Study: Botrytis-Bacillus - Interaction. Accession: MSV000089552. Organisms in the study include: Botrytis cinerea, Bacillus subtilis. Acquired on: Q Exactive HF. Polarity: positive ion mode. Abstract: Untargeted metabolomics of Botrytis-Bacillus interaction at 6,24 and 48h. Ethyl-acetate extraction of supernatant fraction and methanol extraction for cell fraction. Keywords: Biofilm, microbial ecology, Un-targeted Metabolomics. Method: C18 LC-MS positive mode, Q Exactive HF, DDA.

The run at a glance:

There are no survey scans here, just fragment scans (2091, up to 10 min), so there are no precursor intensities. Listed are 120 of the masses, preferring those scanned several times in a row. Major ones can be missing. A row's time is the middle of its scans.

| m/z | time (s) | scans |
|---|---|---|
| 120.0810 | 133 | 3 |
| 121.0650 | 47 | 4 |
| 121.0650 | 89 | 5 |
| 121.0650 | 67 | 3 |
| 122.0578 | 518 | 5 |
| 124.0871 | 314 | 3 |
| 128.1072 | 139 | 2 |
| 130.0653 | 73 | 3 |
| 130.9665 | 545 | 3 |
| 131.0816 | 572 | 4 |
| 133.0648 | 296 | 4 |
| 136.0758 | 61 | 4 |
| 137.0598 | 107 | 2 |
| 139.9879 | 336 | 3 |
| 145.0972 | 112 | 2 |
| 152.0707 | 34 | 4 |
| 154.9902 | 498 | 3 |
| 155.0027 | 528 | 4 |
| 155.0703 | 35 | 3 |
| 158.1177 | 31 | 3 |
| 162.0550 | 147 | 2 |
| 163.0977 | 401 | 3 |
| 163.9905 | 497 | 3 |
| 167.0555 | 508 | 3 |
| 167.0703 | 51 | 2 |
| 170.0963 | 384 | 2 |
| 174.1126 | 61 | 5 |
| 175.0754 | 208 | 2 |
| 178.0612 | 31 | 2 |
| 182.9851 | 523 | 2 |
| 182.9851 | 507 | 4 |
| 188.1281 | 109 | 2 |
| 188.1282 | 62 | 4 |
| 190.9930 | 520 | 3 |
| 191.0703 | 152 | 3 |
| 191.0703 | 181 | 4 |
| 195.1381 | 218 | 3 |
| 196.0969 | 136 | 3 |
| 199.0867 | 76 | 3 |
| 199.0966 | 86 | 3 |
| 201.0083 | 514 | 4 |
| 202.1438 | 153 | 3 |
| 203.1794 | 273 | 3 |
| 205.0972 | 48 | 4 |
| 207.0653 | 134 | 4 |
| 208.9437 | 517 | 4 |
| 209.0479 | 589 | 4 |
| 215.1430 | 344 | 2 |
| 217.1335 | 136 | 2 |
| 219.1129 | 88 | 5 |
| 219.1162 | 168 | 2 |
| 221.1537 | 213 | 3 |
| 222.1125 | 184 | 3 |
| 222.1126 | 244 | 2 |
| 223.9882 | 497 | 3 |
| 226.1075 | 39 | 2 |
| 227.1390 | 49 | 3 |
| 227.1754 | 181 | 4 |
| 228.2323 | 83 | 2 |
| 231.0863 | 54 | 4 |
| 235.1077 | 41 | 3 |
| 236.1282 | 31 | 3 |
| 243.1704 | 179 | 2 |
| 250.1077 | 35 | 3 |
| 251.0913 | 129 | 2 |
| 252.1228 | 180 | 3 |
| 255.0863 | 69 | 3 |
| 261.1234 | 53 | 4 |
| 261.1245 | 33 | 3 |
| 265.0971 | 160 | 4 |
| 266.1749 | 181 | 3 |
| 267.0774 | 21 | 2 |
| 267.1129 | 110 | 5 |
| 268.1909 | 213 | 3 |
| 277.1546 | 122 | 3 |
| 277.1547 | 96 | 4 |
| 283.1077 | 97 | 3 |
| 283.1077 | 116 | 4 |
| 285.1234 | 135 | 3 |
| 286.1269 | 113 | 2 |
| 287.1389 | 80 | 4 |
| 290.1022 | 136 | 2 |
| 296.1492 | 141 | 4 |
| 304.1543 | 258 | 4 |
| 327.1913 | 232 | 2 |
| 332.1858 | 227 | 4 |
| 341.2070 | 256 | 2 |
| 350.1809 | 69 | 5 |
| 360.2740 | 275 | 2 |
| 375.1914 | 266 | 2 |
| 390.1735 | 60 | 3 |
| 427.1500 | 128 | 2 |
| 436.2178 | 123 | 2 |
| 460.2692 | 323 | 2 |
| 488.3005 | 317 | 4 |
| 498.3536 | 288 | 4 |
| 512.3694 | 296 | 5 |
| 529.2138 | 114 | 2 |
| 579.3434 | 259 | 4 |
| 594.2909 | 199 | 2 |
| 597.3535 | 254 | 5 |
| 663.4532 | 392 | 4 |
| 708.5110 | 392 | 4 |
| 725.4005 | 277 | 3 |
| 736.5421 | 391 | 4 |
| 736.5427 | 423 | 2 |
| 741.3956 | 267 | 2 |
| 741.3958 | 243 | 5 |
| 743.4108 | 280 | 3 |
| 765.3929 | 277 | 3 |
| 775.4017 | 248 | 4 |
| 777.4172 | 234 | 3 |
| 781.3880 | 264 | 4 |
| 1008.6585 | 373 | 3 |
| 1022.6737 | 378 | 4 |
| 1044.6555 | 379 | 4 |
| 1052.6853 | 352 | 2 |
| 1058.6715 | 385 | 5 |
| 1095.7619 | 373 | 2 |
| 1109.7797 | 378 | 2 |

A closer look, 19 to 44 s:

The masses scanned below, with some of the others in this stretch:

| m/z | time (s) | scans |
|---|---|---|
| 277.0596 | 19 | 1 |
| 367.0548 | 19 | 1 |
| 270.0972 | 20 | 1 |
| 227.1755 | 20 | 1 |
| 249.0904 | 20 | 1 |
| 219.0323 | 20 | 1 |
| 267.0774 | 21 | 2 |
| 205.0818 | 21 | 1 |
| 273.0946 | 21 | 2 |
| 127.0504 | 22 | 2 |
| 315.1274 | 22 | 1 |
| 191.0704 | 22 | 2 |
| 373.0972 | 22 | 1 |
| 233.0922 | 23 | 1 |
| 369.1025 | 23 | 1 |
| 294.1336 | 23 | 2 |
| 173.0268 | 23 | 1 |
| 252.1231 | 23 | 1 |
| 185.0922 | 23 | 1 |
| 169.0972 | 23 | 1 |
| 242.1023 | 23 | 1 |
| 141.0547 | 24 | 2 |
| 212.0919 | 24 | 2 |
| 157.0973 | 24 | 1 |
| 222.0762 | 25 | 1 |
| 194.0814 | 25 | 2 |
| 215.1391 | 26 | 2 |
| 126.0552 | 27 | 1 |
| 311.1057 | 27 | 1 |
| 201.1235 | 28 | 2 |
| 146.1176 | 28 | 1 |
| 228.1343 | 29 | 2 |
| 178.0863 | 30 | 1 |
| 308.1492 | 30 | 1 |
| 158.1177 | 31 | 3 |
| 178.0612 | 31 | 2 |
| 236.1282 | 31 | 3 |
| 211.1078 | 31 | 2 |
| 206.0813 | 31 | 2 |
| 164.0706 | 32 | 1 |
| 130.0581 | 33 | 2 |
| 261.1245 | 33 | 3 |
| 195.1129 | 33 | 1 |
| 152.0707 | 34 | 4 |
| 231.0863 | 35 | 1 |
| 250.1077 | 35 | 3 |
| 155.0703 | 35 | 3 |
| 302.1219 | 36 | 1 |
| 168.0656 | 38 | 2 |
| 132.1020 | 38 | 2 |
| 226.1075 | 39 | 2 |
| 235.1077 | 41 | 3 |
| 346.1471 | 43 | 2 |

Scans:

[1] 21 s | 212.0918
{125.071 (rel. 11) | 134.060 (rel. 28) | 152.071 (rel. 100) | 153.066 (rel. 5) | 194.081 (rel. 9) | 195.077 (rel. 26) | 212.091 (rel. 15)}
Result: C10H14NO4+; most likely C10H13NO4 as [M+H]+. No structure assigned.
Structure candidates for C10H13NO4 [M+H]+, most likely first:
  CC(=O)OCc1c(CO)cnc(C)c1O 0.08
  CC(=O)OCc1cnc(C)c(O)c1CO (in silico) 0.03
  something else 0.89
Peak formulas, by exact mass:
  134.060: C8H8NO+ (loss of C2H6O3)
  152.071: C8H10NO2+ (loss of C2H4O2)
  194.081: C10H12NO3+ (loss of H2O)
  212.091: C10H14NO4+ (precursor)

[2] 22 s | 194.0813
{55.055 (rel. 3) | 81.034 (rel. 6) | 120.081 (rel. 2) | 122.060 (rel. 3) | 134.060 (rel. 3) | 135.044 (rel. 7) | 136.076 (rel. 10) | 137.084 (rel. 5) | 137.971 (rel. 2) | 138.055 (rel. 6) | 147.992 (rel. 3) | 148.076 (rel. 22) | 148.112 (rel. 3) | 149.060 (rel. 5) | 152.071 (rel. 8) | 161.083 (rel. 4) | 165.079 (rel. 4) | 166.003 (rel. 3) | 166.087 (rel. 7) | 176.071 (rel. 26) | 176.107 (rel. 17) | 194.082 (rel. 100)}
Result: Appears at about the same time as scan 1, and the two masses fit one molecule, C10H13NO4, as [M+H]+ there and [M+H-H2O]+ here. That would make the ion C10H12NO3+.
Peak formulas, by exact mass:
  55.055: C4H7+
  81.034: C5H5O+
  120.081: C8H10N+ (loss of C2H2O3)
  122.060: C7H8NO+ (loss of C3H4O2)
  134.060: C8H8NO+ (loss of C2H4O2)
  135.044: C8H7O2+ (loss of C2H5NO)
  136.076: C8H10NO+ (loss of C2H2O2)
  137.084: C8H11NO+•
  138.055: C7H8NO2+ (loss of C3H4O)
  148.076: C9H10NO+ (loss of CH2O2)
  149.060: C9H9O2+ (loss of CH3NO)
  152.071: C8H10NO2+ (loss of C2H2O)
  165.079: C9H11NO2+•
  166.087: C9H12NO2+ (loss of CO)
  176.071: C10H10NO2+ (loss of H2O)
  194.082: C10H12NO3+ (precursor)

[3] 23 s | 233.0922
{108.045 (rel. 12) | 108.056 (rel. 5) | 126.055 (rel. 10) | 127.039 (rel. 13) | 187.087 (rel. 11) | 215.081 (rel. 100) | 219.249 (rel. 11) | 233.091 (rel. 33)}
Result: C12H13N2O3+; most likely C12H12N2O3 as [M+H]+. No structure assigned.
Structure candidates for C12H12N2O3 [M+H]+, most likely first:
  4-(4-oxo-3,4-dihydroquinazolin-2-yl)butanoic acid, O=C(O)CCCc1nc2ccccc2c(=O)[nH]1 0.19
  something else 0.81
Peak formulas, by exact mass:
  108.045: C6H6NO+
  126.055: C6H8NO2+
  127.039: C6H7O3+
  187.087: C11H11N2O+ (loss of CH2O2)
  215.081: C12H11N2O2+ (loss of H2O)
  233.091: C12H13N2O3+ (precursor)

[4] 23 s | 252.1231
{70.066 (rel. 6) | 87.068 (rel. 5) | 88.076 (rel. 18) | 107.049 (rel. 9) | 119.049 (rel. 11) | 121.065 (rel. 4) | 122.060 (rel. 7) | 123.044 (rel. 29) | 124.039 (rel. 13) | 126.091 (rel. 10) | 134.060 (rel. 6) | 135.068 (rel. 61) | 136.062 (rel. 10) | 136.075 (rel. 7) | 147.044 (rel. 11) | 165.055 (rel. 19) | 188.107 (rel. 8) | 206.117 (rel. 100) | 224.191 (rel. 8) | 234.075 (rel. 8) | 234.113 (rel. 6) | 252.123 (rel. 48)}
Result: Composition C13H18NO4+; not identified further.
Peak formulas, by exact mass:
  70.066: C4H8N+
  88.076: C4H10NO+
  107.049: C7H7O+
  119.049: C8H7O+
  121.065: C8H9O+
  122.060: C7H8NO+
  123.044: C7H7O2+
  124.039: C6H6NO2+
  126.091: C7H12NO+
  134.060: C8H8NO+
  135.068: C8H9NO+•
  136.075: C8H10NO+
  147.044: C9H7O2+
  165.055: C9H9O3+ (loss of C4H9NO)
  188.107: C12H14NO+ (loss of CH2O2 + H2O)
  206.117: C12H16NO2+ (loss of CH2O2)
  234.113: C13H16NO3+ (loss of H2O)
  252.123: C13H18NO4+ (precursor)

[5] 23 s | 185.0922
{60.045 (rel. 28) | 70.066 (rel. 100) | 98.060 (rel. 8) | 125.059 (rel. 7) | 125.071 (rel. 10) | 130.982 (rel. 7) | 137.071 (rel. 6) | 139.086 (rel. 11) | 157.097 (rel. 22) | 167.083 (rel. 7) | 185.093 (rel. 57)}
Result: Composition C8H13N2O3+; not identified further.
Peak formulas, by exact mass:
  60.045: C2H6NO+
  70.066: C4H8N+
  98.060: C5H8NO+ (loss of C3H5NO2)
  125.059: C7H9O2+ (loss of CH4N2O)
  125.071: C6H9N2O+ (loss of C2H4O2)
  137.071: C7H9N2O+ (loss of CH4O2)
  139.086: C7H11N2O+ (loss of CH2O2)
  157.097: C7H13N2O2+ (loss of CO)
  167.083: C8H11N2O2+ (loss of H2O)
  185.093: C8H13N2O3+ (precursor)

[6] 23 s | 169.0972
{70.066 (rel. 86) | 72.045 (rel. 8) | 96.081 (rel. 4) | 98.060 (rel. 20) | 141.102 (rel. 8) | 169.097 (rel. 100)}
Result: Composition C8H13N2O2+; not identified further. Class: Carboxylic acids and derivatives. May be an in-source fragment.
Peak formulas, by exact mass:
  70.066: C4H8N+ (loss of C4H5NO2)
  72.045: C3H6NO+ (loss of C5H7NO)
  96.081: C6H10N+ (loss of C2H3NO2)
  98.060: C5H8NO+ (loss of C3H5NO)
  141.102: C7H13N2O+ (loss of CO)
  169.097: C8H13N2O2+ (precursor)

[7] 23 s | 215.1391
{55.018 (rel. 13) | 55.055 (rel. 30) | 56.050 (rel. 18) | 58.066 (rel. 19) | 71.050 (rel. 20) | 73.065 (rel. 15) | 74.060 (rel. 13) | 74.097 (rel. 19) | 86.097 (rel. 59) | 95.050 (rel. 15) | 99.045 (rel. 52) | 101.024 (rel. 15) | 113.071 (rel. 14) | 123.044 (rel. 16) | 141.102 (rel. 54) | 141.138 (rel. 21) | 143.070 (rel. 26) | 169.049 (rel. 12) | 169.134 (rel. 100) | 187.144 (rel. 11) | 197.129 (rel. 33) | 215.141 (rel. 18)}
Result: C10H19N2O3+; most likely C10H18N2O3 as [M+H]+. No structure assigned.
Structure candidates for C10H18N2O3 [M+H]+, most likely first:
  CC(C)CC1NC(=O)C(C(C)O)NC1=O 0.20
  3-butan-2-yl-6-(1-hydroxyethyl)piperazine-2,5-dione, CCC(C)C1NC(=O)C(C(C)O)NC1=O (in silico) 0.08
  something else 0.72
Peak formulas, by exact mass:
  55.018: C3H3O+
  55.055: C4H7+
  56.050: C3H6N+
  58.066: C3H8N+
  71.050: C4H7O+
  73.065: C4H9O+
  74.060: C3H8NO+
  74.097: C4H12N+
  86.097: C5H12N+
  95.050: C6H7O+
  99.045: C5H7O2+
  101.024: C4H5O3+
  113.071: C5H9N2O+
  123.044: C7H7O2+
  141.102: C7H13N2O+ (loss of C3H6O2)
  141.138: C8H17N2+ (loss of C2H2O3)
  143.070: C7H11O3+ (loss of C3H8N2)
  169.134: C9H17N2O+ (loss of CH2O2)
  187.144: C9H19N2O2+ (loss of CO)
  197.129: C10H17N2O2+ (loss of H2O)
  215.141: C10H19N2O3+ (precursor)

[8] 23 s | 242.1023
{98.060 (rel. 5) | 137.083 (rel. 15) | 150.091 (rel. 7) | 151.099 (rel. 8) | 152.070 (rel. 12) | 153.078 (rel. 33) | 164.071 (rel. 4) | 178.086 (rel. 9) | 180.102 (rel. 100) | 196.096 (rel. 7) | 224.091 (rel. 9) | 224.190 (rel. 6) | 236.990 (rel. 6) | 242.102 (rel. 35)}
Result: C11H16NO5+; most likely C11H15NO5 as [M+H]+. No structure assigned.
Structure candidates for C11H15NO5 [M+H]+, most likely first:
  Cc1ncc(COC(=O)C(C)O)c(CO)c1O 0.10
  COc1ncc(C(O)C(O)CC(=O)O)cc1C 0.04
  Cc1ncc(CC(C)(O)C(=O)O)c(CO)c1O (in silico) 0.04
  something else 0.82
Peak formulas, by exact mass:
  98.060: C5H8NO+
  137.083: C8H11NO+•
  150.091: C9H12NO+ (loss of C2H4O4)
  152.070: C8H10NO2+ (loss of C3H6O3)
  153.078: C8H11NO2+•
  164.071: C9H10NO2+ (loss of C2H6O3)
  178.086: C10H12NO2+ (loss of CH2O2 + H2O)
  180.102: C10H14NO2+ (loss of CH2O3)
  196.096: C10H14NO3+ (loss of CH2O2)
  242.102: C11H16NO5+ (precursor)

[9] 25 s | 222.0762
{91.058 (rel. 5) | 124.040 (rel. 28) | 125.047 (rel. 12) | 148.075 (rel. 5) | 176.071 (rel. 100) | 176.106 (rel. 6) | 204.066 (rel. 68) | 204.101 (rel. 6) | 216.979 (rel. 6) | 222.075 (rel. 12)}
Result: C11H12NO4+; most likely C11H11NO4 as [M+H]+. No structure assigned.
Peak formulas, by exact mass:
  124.040: C6H6NO2+ (loss of C5H6O2)
  125.047: C6H7NO2+•
  148.075: C9H10NO+ (loss of C2H2O3)
  176.071: C10H10NO2+ (loss of CH2O2)
  204.066: C11H10NO3+ (loss of H2O)
  222.075: C11H12NO4+ (precursor)

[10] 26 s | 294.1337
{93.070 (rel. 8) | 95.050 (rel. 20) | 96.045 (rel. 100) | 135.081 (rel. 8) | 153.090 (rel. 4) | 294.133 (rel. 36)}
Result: Composition C15H20NO5+; not identified further.
Peak formulas, by exact mass:
  93.070: C7H9+
  95.050: C6H7O+
  96.045: C5H6NO+
  135.081: C9H11O+
  294.133: C15H20NO5+ (precursor)

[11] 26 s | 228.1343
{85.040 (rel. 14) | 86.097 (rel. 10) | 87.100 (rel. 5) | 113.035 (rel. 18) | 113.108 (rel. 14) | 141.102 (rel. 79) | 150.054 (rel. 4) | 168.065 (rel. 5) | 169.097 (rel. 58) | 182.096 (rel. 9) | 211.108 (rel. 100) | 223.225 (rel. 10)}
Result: C10H18N3O3+; most likely C10H17N3O3 as [M+H]+. No structure assigned.
Structure candidates for C10H17N3O3 [M+H]+, most likely first:
  Cordycedipeptide A, CCC(C)C1NC(=O)C(CC(N)=O)NC1=O 0.39
  CC(C)CC1NC(=O)C(CC(N)=O)NC1=O 0.20
  something else 0.41
Peak formulas, by exact mass:
  85.040: C3H5N2O+
  86.097: C5H12N+
  113.035: C4H5N2O2+
  113.108: C6H13N2+
  141.102: C7H13N2O+ (loss of C3H5NO2)
  150.054: C8H8NO2+
  168.065: C8H10NO3+ (loss of C2H8N2)
  169.097: C8H13N2O2+ (loss of C2H5NO)
  211.108: C10H15N2O3+ (loss of NH3)

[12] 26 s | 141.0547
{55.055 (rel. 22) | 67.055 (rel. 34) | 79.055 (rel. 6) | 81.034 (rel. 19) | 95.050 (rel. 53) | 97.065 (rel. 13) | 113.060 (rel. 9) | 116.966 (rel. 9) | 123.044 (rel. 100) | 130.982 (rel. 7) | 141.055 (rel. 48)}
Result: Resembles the [M+H]+ spectrum of 4-Hydroxybenzoic acid (O=C(O)c1ccc(O)cc1, m/z 139.0390); the precursor differs by +H2. Likely C7H8O3, observed as [M+H]+. Reads as two more hydrogens (a reduced form). The formula is firmer than the structure.
Peak formulas, by exact mass:
  55.055: C4H7+ (loss of C3H2O3)
  67.055: C5H7+ (loss of C2H2O3)
  79.055: C6H7+ (loss of CH2O3)
  81.034: C5H5O+ (loss of C2H4O2)
  95.050: C6H7O+ (loss of CH2O2)
  97.065: C6H9O+ (loss of CO2)
  113.060: C6H9O2+ (loss of CO)
  123.044: C7H7O2+ (loss of H2O)
  141.055: C7H9O3+ (precursor)

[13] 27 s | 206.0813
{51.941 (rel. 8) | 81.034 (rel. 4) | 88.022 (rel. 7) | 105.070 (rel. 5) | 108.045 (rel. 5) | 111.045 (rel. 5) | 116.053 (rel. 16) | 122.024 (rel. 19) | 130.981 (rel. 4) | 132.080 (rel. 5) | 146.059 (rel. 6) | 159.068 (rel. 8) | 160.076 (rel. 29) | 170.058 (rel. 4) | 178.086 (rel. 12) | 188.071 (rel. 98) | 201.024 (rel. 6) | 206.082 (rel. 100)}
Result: C11H12NO3+; most likely C11H11NO3 as [M+H]+. No structure assigned.
Structure candidates for C11H11NO3 [M+H]+, most likely first:
  C#CCCC(=O)Nc1c(O)cccc1O (in silico) 0.14
  3-[(4-hydroxyanilino)methylidene]oxolan-2-one, O=C1OCCC1=CNc1ccc(O)cc1 0.05
  something else 0.81
Peak formulas, by exact mass:
  81.034: C5H5O+
  105.070: C8H9+
  108.045: C6H6NO+ (loss of C5H6O2)
  111.045: C6H7O2+ (loss of C5H5NO)
  122.024: C6H4NO2+ (loss of C5H8O)
  132.080: C9H10N+ (loss of C2H2O3)
  160.076: C10H10NO+ (loss of CH2O2)
  178.086: C10H12NO2+ (loss of CO)
  188.071: C11H10NO2+ (loss of H2O)
  206.082: C11H12NO3+ (precursor)

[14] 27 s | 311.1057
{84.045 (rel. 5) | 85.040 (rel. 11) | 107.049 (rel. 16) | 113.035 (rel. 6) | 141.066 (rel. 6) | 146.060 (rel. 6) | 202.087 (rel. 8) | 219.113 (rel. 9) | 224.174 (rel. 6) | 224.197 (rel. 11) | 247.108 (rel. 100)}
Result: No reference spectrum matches. Ranked ion formulas (unconfirmed): C14H19N2O4S+, score 0.61. The first would be C14H18N2O4S as [M+H]+. Assuming C14H19N2O4S+: assigned ions: 247.108 C13H15N2O3+, 219.113 C12H15N2O2+, 202.087 C12H12NO2+, 146.060 C9H8NO+, 141.066 C6H9N2O2+, 113.035 C4H5N2O2+, 107.049 C7H7O+, 85.040 C3H5N2O+, 84.045 C4H6NO+.

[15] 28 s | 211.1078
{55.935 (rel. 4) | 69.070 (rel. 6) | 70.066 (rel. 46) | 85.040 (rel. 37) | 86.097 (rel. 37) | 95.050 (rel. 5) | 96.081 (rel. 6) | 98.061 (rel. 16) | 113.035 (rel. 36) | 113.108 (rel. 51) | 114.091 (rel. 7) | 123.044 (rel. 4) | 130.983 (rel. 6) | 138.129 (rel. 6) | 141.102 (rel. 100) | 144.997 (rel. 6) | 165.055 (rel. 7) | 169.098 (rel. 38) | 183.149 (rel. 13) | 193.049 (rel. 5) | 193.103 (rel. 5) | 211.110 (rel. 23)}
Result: Comes out with scan 11, and together they fit one molecule, C10H17N3O3, as [M+H]+ there and [M+H-NH3]+ here. That would make the ion C10H15N2O3+.
Peak formulas, by exact mass:
  69.070: C5H9+
  70.066: C4H8N+
  85.040: C3H5N2O+
  86.097: C5H12N+
  95.050: C6H7O+
  96.081: C6H10N+
  98.061: C5H8NO+
  113.035: C4H5N2O2+ (loss of C6H10O)
  113.108: C6H13N2+ (loss of C4H2O3)
  114.091: C6H12NO+ (loss of C4H3NO2)
  123.044: C7H7O2+ (loss of C3H8N2O)
  141.102: C7H13N2O+ (loss of C3H2O2)
  165.055: C9H9O3+ (loss of CH6N2)
  169.098: C8H13N2O2+ (loss of C2H2O)
  211.110: C10H15N2O3+ (precursor)

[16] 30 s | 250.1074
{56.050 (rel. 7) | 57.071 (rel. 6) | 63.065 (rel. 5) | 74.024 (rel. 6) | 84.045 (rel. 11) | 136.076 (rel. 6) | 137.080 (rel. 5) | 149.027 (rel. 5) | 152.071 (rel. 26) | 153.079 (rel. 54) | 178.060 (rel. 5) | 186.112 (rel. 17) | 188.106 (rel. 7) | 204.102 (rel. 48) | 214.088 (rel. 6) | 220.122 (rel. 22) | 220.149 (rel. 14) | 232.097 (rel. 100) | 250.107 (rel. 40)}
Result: C13H16NO4+; most likely C13H15NO4 as [M+H]+. No structure assigned.
Peak formulas, by exact mass:
  56.050: C3H6N+
  57.071: C4H9+
  74.024: C2H4NO2+
  84.045: C4H6NO+
  136.076: C8H10NO+
  152.071: C8H10NO2+ (loss of C5H6O2)
  153.079: C8H11NO2+•
  204.102: C12H14NO2+ (loss of CH2O2)
  214.088: C13H12NO2+ (loss of 2 H2O)
  232.097: C13H14NO3+ (loss of H2O)
  250.107: C13H16NO4+ (precursor)

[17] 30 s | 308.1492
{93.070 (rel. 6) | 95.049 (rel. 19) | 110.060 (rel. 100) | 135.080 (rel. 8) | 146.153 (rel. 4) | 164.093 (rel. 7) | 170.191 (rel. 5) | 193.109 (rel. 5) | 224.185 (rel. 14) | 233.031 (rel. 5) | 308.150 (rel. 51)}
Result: Ion formula probably C16H22NO5+.
Structure candidates for C16H21NO5 [M+H]+, most likely first:
  COC1CC(NC(C)=O)C2OC(c3ccccc3)OCC2O1 0.12
  something else 0.88
Peak formulas, by exact mass:
  93.070: C7H9+
  95.049: C6H7O+
  110.060: C6H8NO+
  135.080: C9H11O+
  164.093: C6H14NO4+
  308.150: C16H22NO5+ (precursor)

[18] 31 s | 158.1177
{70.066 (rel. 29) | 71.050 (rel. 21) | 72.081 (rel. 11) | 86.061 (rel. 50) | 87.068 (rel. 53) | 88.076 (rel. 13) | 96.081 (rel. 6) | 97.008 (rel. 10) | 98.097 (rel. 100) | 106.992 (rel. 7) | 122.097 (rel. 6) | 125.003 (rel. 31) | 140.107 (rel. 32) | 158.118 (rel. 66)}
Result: C8H16NO2+; most likely C8H15NO2 as [M+H]+. No structure assigned.
Peak formulas, by exact mass:
  70.066: C4H8N+ (loss of C4H8O2)
  71.050: C4H7O+ (loss of C4H9NO)
  72.081: C4H10N+ (loss of C4H6O2)
  86.061: C4H8NO+ (loss of C4H8O)
  88.076: C4H10NO+ (loss of C4H6O)
  96.081: C6H10N+ (loss of C2H6O2)
  98.097: C6H12N+ (loss of C2H4O2)
  122.097: C8H12N+ (loss of 2 H2O)
  140.107: C8H14NO+ (loss of H2O)
  158.118: C8H16NO2+ (precursor)

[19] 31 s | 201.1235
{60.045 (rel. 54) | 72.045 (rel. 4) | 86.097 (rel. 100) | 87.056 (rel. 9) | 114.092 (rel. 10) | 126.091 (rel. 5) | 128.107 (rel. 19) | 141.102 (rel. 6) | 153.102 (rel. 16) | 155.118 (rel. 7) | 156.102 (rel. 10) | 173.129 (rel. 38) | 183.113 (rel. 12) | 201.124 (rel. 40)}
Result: Composition C9H17N2O3+; not identified further.
Peak formulas, by exact mass:
  60.045: C2H6NO+
  72.045: C3H6NO+
  86.097: C5H12N+
  87.056: C3H7N2O+
  114.092: C6H12NO+ (loss of C3H5NO2)
  126.091: C7H12NO+ (loss of C2H5NO2)
  128.107: C7H14NO+ (loss of C2H3NO2)
  141.102: C7H13N2O+ (loss of C2H4O2)
  153.102: C8H13N2O+ (loss of CH4O2)
  155.118: C8H15N2O+ (loss of CH2O2)
  156.102: C8H14NO2+ (loss of CH3NO)
  173.129: C8H17N2O2+ (loss of CO)
  183.113: C9H15N2O2+ (loss of H2O)
  201.124: C9H17N2O3+ (precursor)

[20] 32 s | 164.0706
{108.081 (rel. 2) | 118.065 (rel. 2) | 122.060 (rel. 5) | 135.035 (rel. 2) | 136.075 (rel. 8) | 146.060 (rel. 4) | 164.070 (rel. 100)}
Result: Composition C9H10NO2+; not identified further.
Peak formulas, by exact mass:
  108.081: C7H10N+ (loss of C2O2)
  118.065: C8H8N+ (loss of CH2O2)
  122.060: C7H8NO+ (loss of C2H2O)
  136.075: C8H10NO+ (loss of CO)
  146.060: C9H8NO+ (loss of H2O)
  164.070: C9H10NO2+ (precursor)

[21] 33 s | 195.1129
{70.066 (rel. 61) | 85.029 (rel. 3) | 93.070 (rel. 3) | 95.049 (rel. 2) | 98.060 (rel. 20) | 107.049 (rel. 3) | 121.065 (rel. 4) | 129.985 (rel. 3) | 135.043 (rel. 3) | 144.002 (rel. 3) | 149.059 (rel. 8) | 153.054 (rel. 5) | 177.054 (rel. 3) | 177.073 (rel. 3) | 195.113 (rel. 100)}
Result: [M+H]+ of C10H14N2O2; a weak lead is O=C1C2CCCN2C(=O)C2CCCN12 or something close to it.
Peak formulas, by exact mass:
  70.066: C4H8N+
  85.029: C4H5O2+
  93.070: C7H9+
  95.049: C6H7O+
  98.060: C5H8NO+ (loss of C5H7NO)
  107.049: C7H7O+ (loss of C3H8N2O)
  121.065: C8H9O+ (loss of C2H6N2O)
  135.043: C8H7O2+ (loss of C2H8N2)
  149.059: C9H9O2+ (loss of CH6N2)
  195.113: C10H15N2O2+ (precursor)

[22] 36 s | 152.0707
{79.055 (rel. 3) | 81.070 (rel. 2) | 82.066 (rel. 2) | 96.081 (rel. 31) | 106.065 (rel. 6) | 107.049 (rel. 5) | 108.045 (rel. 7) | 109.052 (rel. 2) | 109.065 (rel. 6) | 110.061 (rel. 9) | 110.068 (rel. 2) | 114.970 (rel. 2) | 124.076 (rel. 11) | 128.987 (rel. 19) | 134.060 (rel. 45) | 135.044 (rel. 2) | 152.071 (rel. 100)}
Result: Composition C8H10NO2+; not identified further.
Structure candidates for C8H9NO2 [M+H]+, most likely first:
  Acetaminophen, CC(=O)Nc1ccc(O)cc1 0.10
  Mandelamide, NC(=O)C(O)c1ccccc1 0.06
  4-Hydroxyphenylacetamide, NC(=O)Cc1ccc(O)cc1 0.04
  something else 0.80
Peak formulas, by exact mass:
  79.055: C6H7+ (loss of C2H3NO2)
  81.070: C6H9+ (loss of C2HNO2)
  82.066: C5H8N+ (loss of C3H2O2)
  96.081: C6H10N+ (loss of C2O2)
  106.065: C7H8N+ (loss of CH2O2)
  107.049: C7H7O+ (loss of CH3NO)
  108.045: C6H6NO+ (loss of C2H4O)
  109.065: C7H9O+ (loss of HNCO)
  110.061: C6H8NO+ (loss of C2H2O)
  124.076: C7H10NO+ (loss of CO)
  134.060: C8H8NO+ (loss of H2O)
  135.044: C8H7O2+ (loss of NH3)
  152.071: C8H10NO2+ (precursor)

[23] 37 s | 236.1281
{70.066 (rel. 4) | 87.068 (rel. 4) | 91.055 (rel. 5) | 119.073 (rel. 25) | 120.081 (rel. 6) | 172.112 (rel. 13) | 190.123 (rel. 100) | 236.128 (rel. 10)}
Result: C13H18NO3+; most likely C13H17NO3 as [M+H]+. No structure assigned.
Structure candidates for C13H17NO3 [M+H]+, most likely first:
  CC(=O)C(C)NC(Cc1ccccc1)C(=O)O (in silico) 0.19
  something else 0.81
Peak formulas, by exact mass:
  70.066: C4H8N+
  91.055: C7H7+
  119.073: C8H9N+•
  120.081: C8H10N+
  172.112: C12H14N+ (loss of CH2O2 + H2O)
  190.123: C12H16NO+ (loss of CH2O2)
  236.128: C13H18NO3+ (precursor)

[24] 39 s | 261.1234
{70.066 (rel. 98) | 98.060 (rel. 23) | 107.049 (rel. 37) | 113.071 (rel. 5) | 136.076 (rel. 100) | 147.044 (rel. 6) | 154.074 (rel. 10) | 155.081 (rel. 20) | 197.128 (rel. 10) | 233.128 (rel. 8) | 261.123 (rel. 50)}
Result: [M+H]+ of cyclo(tyrosyl-prolyl) (C14H16N2O3); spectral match. O=C1C(Cc2ccc(O)cc2)N=C(O)C2CCCN12.
Peak formulas, by exact mass:
  70.066: C4H8N+ pyrrolinium (proline/pyrrolidine immonium)
  98.060: C5H8NO+
  107.049: C7H7O+ hydroxybenzyl
  113.071: C5H9N2O+
  136.076: C8H10NO+ tyrosine immonium
  147.044: C9H7O2+
  155.081: C7H11N2O2+
  233.128: C13H17N2O2+ (loss of CO)
  261.123: C14H17N2O3+ (precursor)

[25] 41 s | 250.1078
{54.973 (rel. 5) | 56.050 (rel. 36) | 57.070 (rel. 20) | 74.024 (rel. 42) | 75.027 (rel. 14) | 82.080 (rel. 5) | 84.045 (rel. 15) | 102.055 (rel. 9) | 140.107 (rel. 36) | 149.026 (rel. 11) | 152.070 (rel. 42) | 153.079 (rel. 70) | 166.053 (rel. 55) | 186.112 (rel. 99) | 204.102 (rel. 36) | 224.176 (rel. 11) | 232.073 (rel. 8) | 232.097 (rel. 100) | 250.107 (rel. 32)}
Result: Ion formula probably C13H16NO4+.
Structure candidates for C13H15NO4 [M+H]+, most likely first:
  O=C(O)CCCN1C(=O)C2C3C=CC(C3)C2C1=O 0.11
  something else 0.89
Peak formulas, by exact mass:
  56.050: C3H6N+
  57.070: C4H9+
  74.024: C2H4NO2+
  84.045: C4H6NO+
  102.055: C4H8NO2+
  152.070: C8H10NO2+ (loss of C5H6O2)
  153.079: C8H11NO2+•
  204.102: C12H14NO2+ (loss of CH2O2)
  232.097: C13H14NO3+ (loss of H2O)
  250.107: C13H16NO4+ (precursor)

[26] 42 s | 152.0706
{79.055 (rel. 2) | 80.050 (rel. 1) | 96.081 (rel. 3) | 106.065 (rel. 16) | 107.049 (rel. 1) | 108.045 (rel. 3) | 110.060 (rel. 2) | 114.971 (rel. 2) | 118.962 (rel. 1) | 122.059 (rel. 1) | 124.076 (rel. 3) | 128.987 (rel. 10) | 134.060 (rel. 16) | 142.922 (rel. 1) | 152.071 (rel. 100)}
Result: Composition C8H10NO2+; not identified further.
Structure candidates for C8H11NO3 [M+H-H2O]+, most likely first:
  1-(2-hydroxyethyl)-5-(hydroxymethyl)pyrrole-2-carbaldehyde, O=Cc1ccc(CO)n1CCO 0.40
  something else 0.60
Peak formulas, by exact mass:
  79.055: C6H7+ (loss of C2H3NO2)
  80.050: C5H6N+ (loss of C3H4O2)
  96.081: C6H10N+ (loss of C2O2)
  106.065: C7H8N+ (loss of CH2O2)
  107.049: C7H7O+ (loss of CH3NO)
  108.045: C6H6NO+ (loss of C2H4O)
  110.060: C6H8NO+ (loss of C2H2O)
  122.059: C7H8NO+ (loss of CH2O)
  124.076: C7H10NO+ (loss of CO)
  134.060: C8H8NO+ (loss of H2O)
  152.071: C8H10NO2+ (precursor)

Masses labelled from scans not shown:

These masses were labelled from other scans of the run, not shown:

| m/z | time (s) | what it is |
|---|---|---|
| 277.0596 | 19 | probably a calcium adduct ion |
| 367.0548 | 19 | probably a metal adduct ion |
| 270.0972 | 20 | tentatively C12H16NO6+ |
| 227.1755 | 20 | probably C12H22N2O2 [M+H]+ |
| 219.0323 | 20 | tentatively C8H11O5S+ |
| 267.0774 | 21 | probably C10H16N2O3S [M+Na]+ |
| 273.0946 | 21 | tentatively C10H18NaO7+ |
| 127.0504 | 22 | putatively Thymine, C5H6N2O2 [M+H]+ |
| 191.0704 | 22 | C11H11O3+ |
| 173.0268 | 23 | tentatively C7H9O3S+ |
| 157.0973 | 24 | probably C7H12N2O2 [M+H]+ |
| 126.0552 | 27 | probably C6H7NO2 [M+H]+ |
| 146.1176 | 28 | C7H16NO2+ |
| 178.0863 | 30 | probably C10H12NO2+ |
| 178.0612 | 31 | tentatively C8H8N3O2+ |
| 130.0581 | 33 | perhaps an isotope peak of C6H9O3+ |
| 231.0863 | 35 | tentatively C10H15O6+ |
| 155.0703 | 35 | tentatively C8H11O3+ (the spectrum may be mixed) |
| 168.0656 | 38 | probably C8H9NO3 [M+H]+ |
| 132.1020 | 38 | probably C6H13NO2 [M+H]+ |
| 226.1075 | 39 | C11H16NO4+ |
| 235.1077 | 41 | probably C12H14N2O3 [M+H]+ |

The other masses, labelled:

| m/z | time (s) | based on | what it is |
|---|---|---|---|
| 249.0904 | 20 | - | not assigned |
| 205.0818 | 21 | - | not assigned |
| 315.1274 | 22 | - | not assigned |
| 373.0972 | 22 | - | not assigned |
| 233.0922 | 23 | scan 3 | probably C12H12N2O3 [M+H]+ |
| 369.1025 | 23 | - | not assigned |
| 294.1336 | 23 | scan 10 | C15H20NO5+ |
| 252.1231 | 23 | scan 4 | C13H18NO4+ |
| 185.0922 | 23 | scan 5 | C8H13N2O3+ |
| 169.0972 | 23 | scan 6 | C8H13N2O2+ |
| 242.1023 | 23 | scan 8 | probably C11H15NO5 [M+H]+ |
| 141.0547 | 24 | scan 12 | probably C7H8O3 [M+H]+ |
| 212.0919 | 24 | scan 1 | probably C10H13NO4 [M+H]+ |
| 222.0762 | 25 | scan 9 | probably C11H11NO4 [M+H]+ |
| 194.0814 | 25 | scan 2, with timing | probably [M+H-H2O]+ of the molecule that gives 212.0919 (C10H13NO4) |
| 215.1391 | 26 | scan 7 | probably C10H18N2O3 [M+H]+ |
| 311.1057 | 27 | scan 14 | not assigned |
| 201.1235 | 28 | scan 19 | C9H17N2O3+ |
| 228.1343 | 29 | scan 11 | probably C10H17N3O3 [M+H]+ |
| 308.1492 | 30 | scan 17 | tentatively C16H22NO5+ |
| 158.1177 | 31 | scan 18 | probably C8H15NO2 [M+H]+ |
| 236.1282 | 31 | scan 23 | probably C13H17NO3 [M+H]+ |
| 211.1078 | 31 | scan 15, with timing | probably [M+H-NH3]+ of the molecule that gives 228.1343 (C10H17N3O3) |
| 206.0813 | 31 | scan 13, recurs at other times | probably C11H11NO3 [M+H]+ (perhaps background, or a peak's tail) |
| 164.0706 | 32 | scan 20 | C9H10NO2+ |
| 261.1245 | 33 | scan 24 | putatively cyclo(tyrosyl-prolyl), C14H16N2O3 [M+H]+ |
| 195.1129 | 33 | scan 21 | tentatively O=C1C2CCCN2C(=O)C2CCCN12 or an isomer, C10H14N2O2 [M+H]+ |
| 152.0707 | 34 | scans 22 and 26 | C8H10NO2+ |
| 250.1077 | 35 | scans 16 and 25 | probably C13H15NO4 [M+H]+ |
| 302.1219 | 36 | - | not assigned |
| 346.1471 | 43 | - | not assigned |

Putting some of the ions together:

- At 24 s, 2 masses probably come from one molecule, C10H13NO4: 212.0919 [M+H]+ and 194.0814 [M+H-H2O]+.
- At 29 s, 2 masses probably come from one molecule, C10H17N3O3: 228.1343 [M+H]+ and 211.1078 [M+H-NH3]+.